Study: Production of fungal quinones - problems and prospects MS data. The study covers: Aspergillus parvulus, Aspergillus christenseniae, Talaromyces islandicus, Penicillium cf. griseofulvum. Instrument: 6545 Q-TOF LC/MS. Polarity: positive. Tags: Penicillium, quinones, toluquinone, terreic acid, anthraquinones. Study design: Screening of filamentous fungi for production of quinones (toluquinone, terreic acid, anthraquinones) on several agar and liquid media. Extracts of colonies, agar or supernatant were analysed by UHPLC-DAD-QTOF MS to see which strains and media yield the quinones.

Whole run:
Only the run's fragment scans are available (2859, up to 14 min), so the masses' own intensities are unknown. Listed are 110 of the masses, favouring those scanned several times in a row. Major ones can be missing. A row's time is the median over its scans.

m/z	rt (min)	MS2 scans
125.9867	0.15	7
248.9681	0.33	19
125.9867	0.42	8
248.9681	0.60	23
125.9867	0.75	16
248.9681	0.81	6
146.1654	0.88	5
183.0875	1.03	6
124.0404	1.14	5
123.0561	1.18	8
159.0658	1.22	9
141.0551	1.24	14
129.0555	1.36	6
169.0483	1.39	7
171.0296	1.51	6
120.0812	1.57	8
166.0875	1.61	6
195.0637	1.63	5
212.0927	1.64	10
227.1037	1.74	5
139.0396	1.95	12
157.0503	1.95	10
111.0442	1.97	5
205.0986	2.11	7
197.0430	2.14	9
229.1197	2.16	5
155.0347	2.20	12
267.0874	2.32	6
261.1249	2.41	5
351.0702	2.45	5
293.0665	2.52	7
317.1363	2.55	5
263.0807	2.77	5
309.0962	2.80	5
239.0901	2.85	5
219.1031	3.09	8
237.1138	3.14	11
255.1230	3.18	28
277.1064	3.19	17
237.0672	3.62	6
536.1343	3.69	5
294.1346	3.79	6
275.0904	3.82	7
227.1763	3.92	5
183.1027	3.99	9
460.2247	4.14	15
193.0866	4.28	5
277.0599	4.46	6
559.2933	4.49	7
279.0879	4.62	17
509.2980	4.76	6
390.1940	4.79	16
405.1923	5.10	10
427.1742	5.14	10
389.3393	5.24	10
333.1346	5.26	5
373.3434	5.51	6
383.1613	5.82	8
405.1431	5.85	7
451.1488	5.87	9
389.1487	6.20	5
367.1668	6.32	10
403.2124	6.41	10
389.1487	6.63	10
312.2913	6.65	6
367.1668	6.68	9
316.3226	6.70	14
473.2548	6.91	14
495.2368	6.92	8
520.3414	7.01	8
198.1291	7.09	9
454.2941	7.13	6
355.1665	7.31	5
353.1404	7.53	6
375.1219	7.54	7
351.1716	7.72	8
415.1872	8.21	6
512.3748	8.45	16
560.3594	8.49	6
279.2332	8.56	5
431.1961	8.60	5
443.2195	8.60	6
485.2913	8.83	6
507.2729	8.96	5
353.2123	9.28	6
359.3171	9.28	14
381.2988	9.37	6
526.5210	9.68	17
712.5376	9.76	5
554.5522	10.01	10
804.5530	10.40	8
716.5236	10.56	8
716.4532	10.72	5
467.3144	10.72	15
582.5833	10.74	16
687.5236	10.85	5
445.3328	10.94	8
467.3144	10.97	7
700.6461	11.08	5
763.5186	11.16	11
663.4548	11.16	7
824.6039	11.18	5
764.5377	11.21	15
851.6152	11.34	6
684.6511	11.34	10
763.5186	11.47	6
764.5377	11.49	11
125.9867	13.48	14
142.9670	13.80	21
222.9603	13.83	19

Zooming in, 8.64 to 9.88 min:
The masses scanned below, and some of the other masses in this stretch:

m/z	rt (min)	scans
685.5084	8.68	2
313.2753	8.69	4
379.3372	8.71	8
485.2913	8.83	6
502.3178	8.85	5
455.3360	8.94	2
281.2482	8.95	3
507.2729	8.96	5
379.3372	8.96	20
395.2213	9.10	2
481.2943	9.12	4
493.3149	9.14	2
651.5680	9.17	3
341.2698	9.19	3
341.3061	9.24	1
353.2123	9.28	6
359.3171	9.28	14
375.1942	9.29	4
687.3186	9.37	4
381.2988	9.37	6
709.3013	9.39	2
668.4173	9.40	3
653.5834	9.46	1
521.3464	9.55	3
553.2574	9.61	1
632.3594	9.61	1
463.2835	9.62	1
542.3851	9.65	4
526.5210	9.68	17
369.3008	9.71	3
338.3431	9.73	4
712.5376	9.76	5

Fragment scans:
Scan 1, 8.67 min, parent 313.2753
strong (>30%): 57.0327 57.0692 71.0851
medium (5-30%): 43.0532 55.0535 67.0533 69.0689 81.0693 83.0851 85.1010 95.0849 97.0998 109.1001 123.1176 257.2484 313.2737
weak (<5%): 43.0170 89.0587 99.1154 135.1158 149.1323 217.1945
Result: The ion is C19H37O3+.

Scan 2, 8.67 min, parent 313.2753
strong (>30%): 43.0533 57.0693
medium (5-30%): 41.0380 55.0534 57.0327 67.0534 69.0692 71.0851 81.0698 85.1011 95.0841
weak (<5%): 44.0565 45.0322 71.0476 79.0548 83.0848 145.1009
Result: The ion is C19H37O3+.

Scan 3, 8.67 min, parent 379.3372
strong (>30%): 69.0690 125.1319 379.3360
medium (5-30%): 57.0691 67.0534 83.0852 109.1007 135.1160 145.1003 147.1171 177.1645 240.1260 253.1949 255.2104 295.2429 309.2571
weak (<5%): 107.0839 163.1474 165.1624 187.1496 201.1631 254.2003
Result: The ion is C28H43+.
Possible structures (probability):
Ergosterol, CC(C)C(C)C=CC(C)C1CCC2C3=CC=C4CC(O)CCC4(C)C3CCC21C as [M+H-H2O]+, p=26%
CC(C)C(C)C=CC(C)C1CCC2C3C(O)C=C4CC(O)CCC4(C)C3CCC12C as [M+H-2H2O]+, p=8%
CC1=C(C=CC2=CCCC3(C)C2CCC3C(C)C=CC(C)C(C)C)CC(O)CC1 as [M+H-H2O]+, p=4%
ergosta-7,22-diene-3beta,6beta-diol, CC(C)C(C)C=CC(C)C1CCC2C3=CC(O)C4CC(O)CCC4(C)C3CCC21C as [M+H-2H2O]+, p=3%
not listed, p=59%

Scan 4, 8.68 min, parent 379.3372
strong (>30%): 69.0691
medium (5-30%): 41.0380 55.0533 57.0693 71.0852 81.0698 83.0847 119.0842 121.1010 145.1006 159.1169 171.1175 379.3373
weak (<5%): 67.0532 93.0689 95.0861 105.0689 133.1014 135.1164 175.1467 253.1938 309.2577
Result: The ion is C28H43+.
Possible structures (probability):
Ergosterol, CC(C)C(C)C=CC(C)C1CCC2C3=CC=C4CC(O)CCC4(C)C3CCC21C as [M+H-H2O]+, p=26%
CC(C)C(C)C=CC(C)C1CCC2C3C(O)C=C4CC(O)CCC4(C)C3CCC12C as [M+H-2H2O]+, p=8%
CC1=C(C=CC2=CCCC3(C)C2CCC3C(C)C=CC(C)C(C)C)CC(O)CC1 as [M+H-H2O]+, p=4%
ergosta-7,22-diene-3beta,6beta-diol, CC(C)C(C)C=CC(C)C1CCC2C3=CC(O)C4CC(O)CCC4(C)C3CCC21C as [M+H-2H2O]+, p=3%
not listed, p=59%

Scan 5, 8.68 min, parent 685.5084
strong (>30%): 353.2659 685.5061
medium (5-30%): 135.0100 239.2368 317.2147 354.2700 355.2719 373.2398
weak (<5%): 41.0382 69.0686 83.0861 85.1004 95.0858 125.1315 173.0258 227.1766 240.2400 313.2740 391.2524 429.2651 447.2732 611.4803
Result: Small ions: 95.0858 C7H11+, 83.0861 C6H11+, 69.0686 C5H9+.

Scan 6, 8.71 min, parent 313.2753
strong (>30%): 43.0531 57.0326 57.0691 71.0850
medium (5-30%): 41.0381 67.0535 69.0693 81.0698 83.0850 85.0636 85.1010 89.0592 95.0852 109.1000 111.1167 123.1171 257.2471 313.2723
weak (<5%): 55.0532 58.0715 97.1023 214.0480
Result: The ion is C19H37O3+.

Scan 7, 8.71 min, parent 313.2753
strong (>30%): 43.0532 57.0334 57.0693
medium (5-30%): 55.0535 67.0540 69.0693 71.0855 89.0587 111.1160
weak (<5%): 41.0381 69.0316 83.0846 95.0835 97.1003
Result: The ion is C19H37O3+.

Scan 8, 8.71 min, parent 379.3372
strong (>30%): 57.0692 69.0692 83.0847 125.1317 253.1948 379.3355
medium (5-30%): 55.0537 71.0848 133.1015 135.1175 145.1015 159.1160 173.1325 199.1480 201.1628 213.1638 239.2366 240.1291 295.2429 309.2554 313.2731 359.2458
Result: The ion is C28H43+. Likely class: Steroids and steroid derivatives.
Possible structures (probability):
Ergosterol, CC(C)C(C)C=CC(C)C1CCC2C3=CC=C4CC(O)CCC4(C)C3CCC21C as [M+H-H2O]+, p=26%
CC(C)C(C)C=CC(C)C1CCC2C3C(O)C=C4CC(O)CCC4(C)C3CCC12C as [M+H-2H2O]+, p=8%
CC1=C(C=CC2=CCCC3(C)C2CCC3C(C)C=CC(C)C(C)C)CC(O)CC1 as [M+H-H2O]+, p=4%
ergosta-7,22-diene-3beta,6beta-diol, CC(C)C(C)C=CC(C)C1CCC2C3=CC(O)C4CC(O)CCC4(C)C3CCC21C as [M+H-2H2O]+, p=3%
not listed, p=59%

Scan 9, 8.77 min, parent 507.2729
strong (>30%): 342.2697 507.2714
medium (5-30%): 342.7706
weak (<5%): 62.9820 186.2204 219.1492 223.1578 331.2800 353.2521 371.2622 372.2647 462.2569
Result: Best ion formula, uncertain: C29H40NaO6+. A better scan would help confirm this.

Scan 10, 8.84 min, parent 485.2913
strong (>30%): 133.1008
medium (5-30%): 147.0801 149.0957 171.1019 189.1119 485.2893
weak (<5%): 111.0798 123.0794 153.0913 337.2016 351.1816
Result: Likely CCCc1ccc(C2OC(C(O)CO)C3OC(c4ccc(CCC)cc4)OC(CCC)C3O2)cc1 (C29H40O6, [M+H]+).
Possible structures for C29H40O6 [M+H]+ (probability):
CCCc1ccc(C2OC(C(O)CO)C3OC(c4ccc(CCC)cc4)OC(CCC)C3O2)cc1, p=72%
not listed, p=28%

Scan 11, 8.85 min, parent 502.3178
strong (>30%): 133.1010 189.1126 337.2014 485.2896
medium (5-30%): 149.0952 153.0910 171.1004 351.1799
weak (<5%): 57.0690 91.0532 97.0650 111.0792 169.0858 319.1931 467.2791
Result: Elutes with scan 10, and together they fit one molecule, C29H40O6, as [M+H]+ there and [M+NH4]+ here. [M+NH4]+ of C29H40O6; best candidate, uncertain: CCCc1ccc(C2OC(C(O)CO)C3OC(c4ccc(CCC)cc4)OC(CCC)C3O2)cc1.
Possible structures for C29H40O6 [M+NH4]+ (probability):
CCCc1ccc(C2OC(C(O)CO)C3OC(c4ccc(CCC)cc4)OC(CCC)C3O2)cc1, p=61%
not listed, p=39%

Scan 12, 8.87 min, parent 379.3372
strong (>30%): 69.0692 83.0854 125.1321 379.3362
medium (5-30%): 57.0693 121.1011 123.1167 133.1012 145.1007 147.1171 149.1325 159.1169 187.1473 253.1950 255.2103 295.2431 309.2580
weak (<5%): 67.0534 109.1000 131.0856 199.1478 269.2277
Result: The ion is C28H43+.
Possible structures (probability):
Ergosterol, CC(C)C(C)C=CC(C)C1CCC2C3=CC=C4CC(O)CCC4(C)C3CCC21C as [M+H-H2O]+, p=26%
CC(C)C(C)C=CC(C)C1CCC2C3C(O)C=C4CC(O)CCC4(C)C3CCC12C as [M+H-2H2O]+, p=8%
CC1=C(C=CC2=CCCC3(C)C2CCC3C(C)C=CC(C)C(C)C)CC(O)CC1 as [M+H-H2O]+, p=4%
ergosta-7,22-diene-3beta,6beta-diol, CC(C)C(C)C=CC(C)C1CCC2C3=CC(O)C4CC(O)CCC4(C)C3CCC21C as [M+H-2H2O]+, p=3%
not listed, p=59%

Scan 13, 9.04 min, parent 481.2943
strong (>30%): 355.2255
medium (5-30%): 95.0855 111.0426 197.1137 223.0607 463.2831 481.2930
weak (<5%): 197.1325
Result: C28H42NaO5+; most likely C28H42O5 as [M+Na]+. No structure assigned.

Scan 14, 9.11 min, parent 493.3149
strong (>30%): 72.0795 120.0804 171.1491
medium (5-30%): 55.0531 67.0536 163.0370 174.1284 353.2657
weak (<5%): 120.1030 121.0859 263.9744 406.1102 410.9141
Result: Small ions: 174.1284 C12H16N+, 120.0804 C8H10N+, 72.0795 C4H10N+, 67.0536 C5H7+, 55.0531 C4H7+. Commonly read as 120.0804 (phenylalanine immonium), though other structures fit.

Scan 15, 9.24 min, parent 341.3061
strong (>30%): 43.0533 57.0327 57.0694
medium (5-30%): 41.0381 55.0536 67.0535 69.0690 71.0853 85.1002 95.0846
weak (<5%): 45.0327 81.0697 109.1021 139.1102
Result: The ion is C21H41O3+.

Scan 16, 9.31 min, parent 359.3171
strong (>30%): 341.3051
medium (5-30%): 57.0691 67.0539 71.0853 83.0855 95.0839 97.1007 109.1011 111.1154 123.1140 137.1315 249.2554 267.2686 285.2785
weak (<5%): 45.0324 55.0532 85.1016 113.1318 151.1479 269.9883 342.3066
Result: Level 3: C21H42O4 | [M+H]+ | MG 18:0 or isomer. Branching and the place of the chain on the backbone are not determined.

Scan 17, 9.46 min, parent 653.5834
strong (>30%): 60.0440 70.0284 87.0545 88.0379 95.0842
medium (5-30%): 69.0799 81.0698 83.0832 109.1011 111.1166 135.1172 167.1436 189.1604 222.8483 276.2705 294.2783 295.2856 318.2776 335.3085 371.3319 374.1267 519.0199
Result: Candidate ion formulas, none certain: C39H77N2O5+, score 0.23. Small ions: 111.1166 C8H15+, 88.0379 C3H6NO2+, 87.0545 C3H7N2O+, 70.0284 C3H4NO+, 60.0440 C2H6NO+.

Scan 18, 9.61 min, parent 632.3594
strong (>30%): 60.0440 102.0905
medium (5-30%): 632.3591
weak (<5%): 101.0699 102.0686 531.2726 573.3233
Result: Candidate ion formulas, none certain: C38H50NO7+, score 0.13. Small ions: 60.0440 C2H6NO+.

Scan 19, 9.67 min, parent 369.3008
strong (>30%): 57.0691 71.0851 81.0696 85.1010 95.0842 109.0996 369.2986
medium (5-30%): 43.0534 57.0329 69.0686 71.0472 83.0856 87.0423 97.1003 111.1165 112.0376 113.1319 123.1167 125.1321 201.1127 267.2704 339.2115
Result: C22H41O4+; most likely C22H40O4 as [M+H]+. No structure assigned.
Possible structures for C22H40O4 [M+H]+ (probability):
[(3S)-2-oxooxolan-3-yl] octadecanoate, CCCCCCCCCCCCCCCCCC(=O)OC1CCOC1=O, p=27%
not listed, p=73%

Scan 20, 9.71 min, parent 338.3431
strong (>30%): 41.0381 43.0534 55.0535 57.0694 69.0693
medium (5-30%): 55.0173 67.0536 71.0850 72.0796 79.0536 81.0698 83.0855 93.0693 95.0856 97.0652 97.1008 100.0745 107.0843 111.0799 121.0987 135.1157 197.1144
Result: The ion is C22H44NO+.

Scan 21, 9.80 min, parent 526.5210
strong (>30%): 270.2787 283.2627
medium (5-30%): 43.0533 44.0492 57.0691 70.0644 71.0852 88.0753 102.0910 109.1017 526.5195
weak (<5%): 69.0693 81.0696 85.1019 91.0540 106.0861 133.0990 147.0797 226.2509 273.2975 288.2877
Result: The ion is C33H68NO3+.

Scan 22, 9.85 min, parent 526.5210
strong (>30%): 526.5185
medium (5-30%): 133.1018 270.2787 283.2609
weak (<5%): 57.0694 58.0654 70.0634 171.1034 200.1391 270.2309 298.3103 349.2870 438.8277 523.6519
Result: Best ion formula, uncertain: C33H68NO3+.
Possible structures for C33H67NO3 [M+H]+ (probability):
CCCCCCCCCCCCCCCC(=O)OCCN(CCO)CCCCCCCCCCCCC (in silico), p=13%
not listed, p=87%

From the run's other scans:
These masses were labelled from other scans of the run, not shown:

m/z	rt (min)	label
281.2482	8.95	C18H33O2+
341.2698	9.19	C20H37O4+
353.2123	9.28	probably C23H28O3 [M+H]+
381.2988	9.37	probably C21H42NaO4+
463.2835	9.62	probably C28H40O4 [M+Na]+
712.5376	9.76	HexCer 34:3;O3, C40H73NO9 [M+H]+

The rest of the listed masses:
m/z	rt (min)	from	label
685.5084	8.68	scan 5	not assigned
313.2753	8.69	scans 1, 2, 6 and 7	C19H37O3+
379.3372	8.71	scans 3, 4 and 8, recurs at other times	C28H43+ (perhaps background, or a peak's tail)
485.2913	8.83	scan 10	likely CCCc1ccc(C2OC(C(O)CO)C3OC(c4ccc(CCC)cc4)OC(CCC)C3O2)cc1, C29H40O6 [M+H]+
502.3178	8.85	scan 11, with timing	probably [M+NH4]+ of the molecule that gives 485.2913 (C29H40O6)
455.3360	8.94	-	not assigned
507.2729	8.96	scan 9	tentatively C29H40NaO6+
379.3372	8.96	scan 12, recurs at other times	C28H43+ (perhaps background, or a peak's tail)
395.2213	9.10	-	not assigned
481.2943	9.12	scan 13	probably C28H42O5 [M+Na]+
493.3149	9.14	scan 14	not assigned
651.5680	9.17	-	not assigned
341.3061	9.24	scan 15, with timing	probably [M+H-H2O]+ of the molecule that gives 359.3171 (tentatively MG 18:0 or an isomer)
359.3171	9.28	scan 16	tentatively MG 18:0 or an isomer, C21H42O4 [M+H]+
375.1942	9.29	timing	probably [M+Na]+ of the molecule that gives 353.2123 (C23H28O3)
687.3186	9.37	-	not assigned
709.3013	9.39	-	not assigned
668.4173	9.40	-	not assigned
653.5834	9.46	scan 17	not assigned
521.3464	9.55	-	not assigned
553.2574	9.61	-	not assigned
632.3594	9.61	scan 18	not assigned
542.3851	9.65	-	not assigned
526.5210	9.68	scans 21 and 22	C33H68NO3+
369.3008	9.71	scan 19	probably C22H40O4 [M+H]+
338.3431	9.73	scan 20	C22H44NO+

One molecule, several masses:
- At 8.83 min, 2 masses probably come from one molecule, likely CCCc1ccc(C2OC(C(O)CO)C3OC(c4ccc(CCC)cc4)OC(CCC)C3O2)cc1 (C29H40O6): 485.2913 [M+H]+ and 502.3178 [M+NH4]+.
- At 9.28 min, 2 masses probably come from one molecule, C23H28O3: 353.2123 [M+H]+ and 375.1942 [M+Na]+.
- At 9.28 min, 2 masses probably come from one molecule, tentatively MG 18:0 or an isomer (C21H42O4): 359.3171 [M+H]+ and 341.3061 [M+H-H2O]+.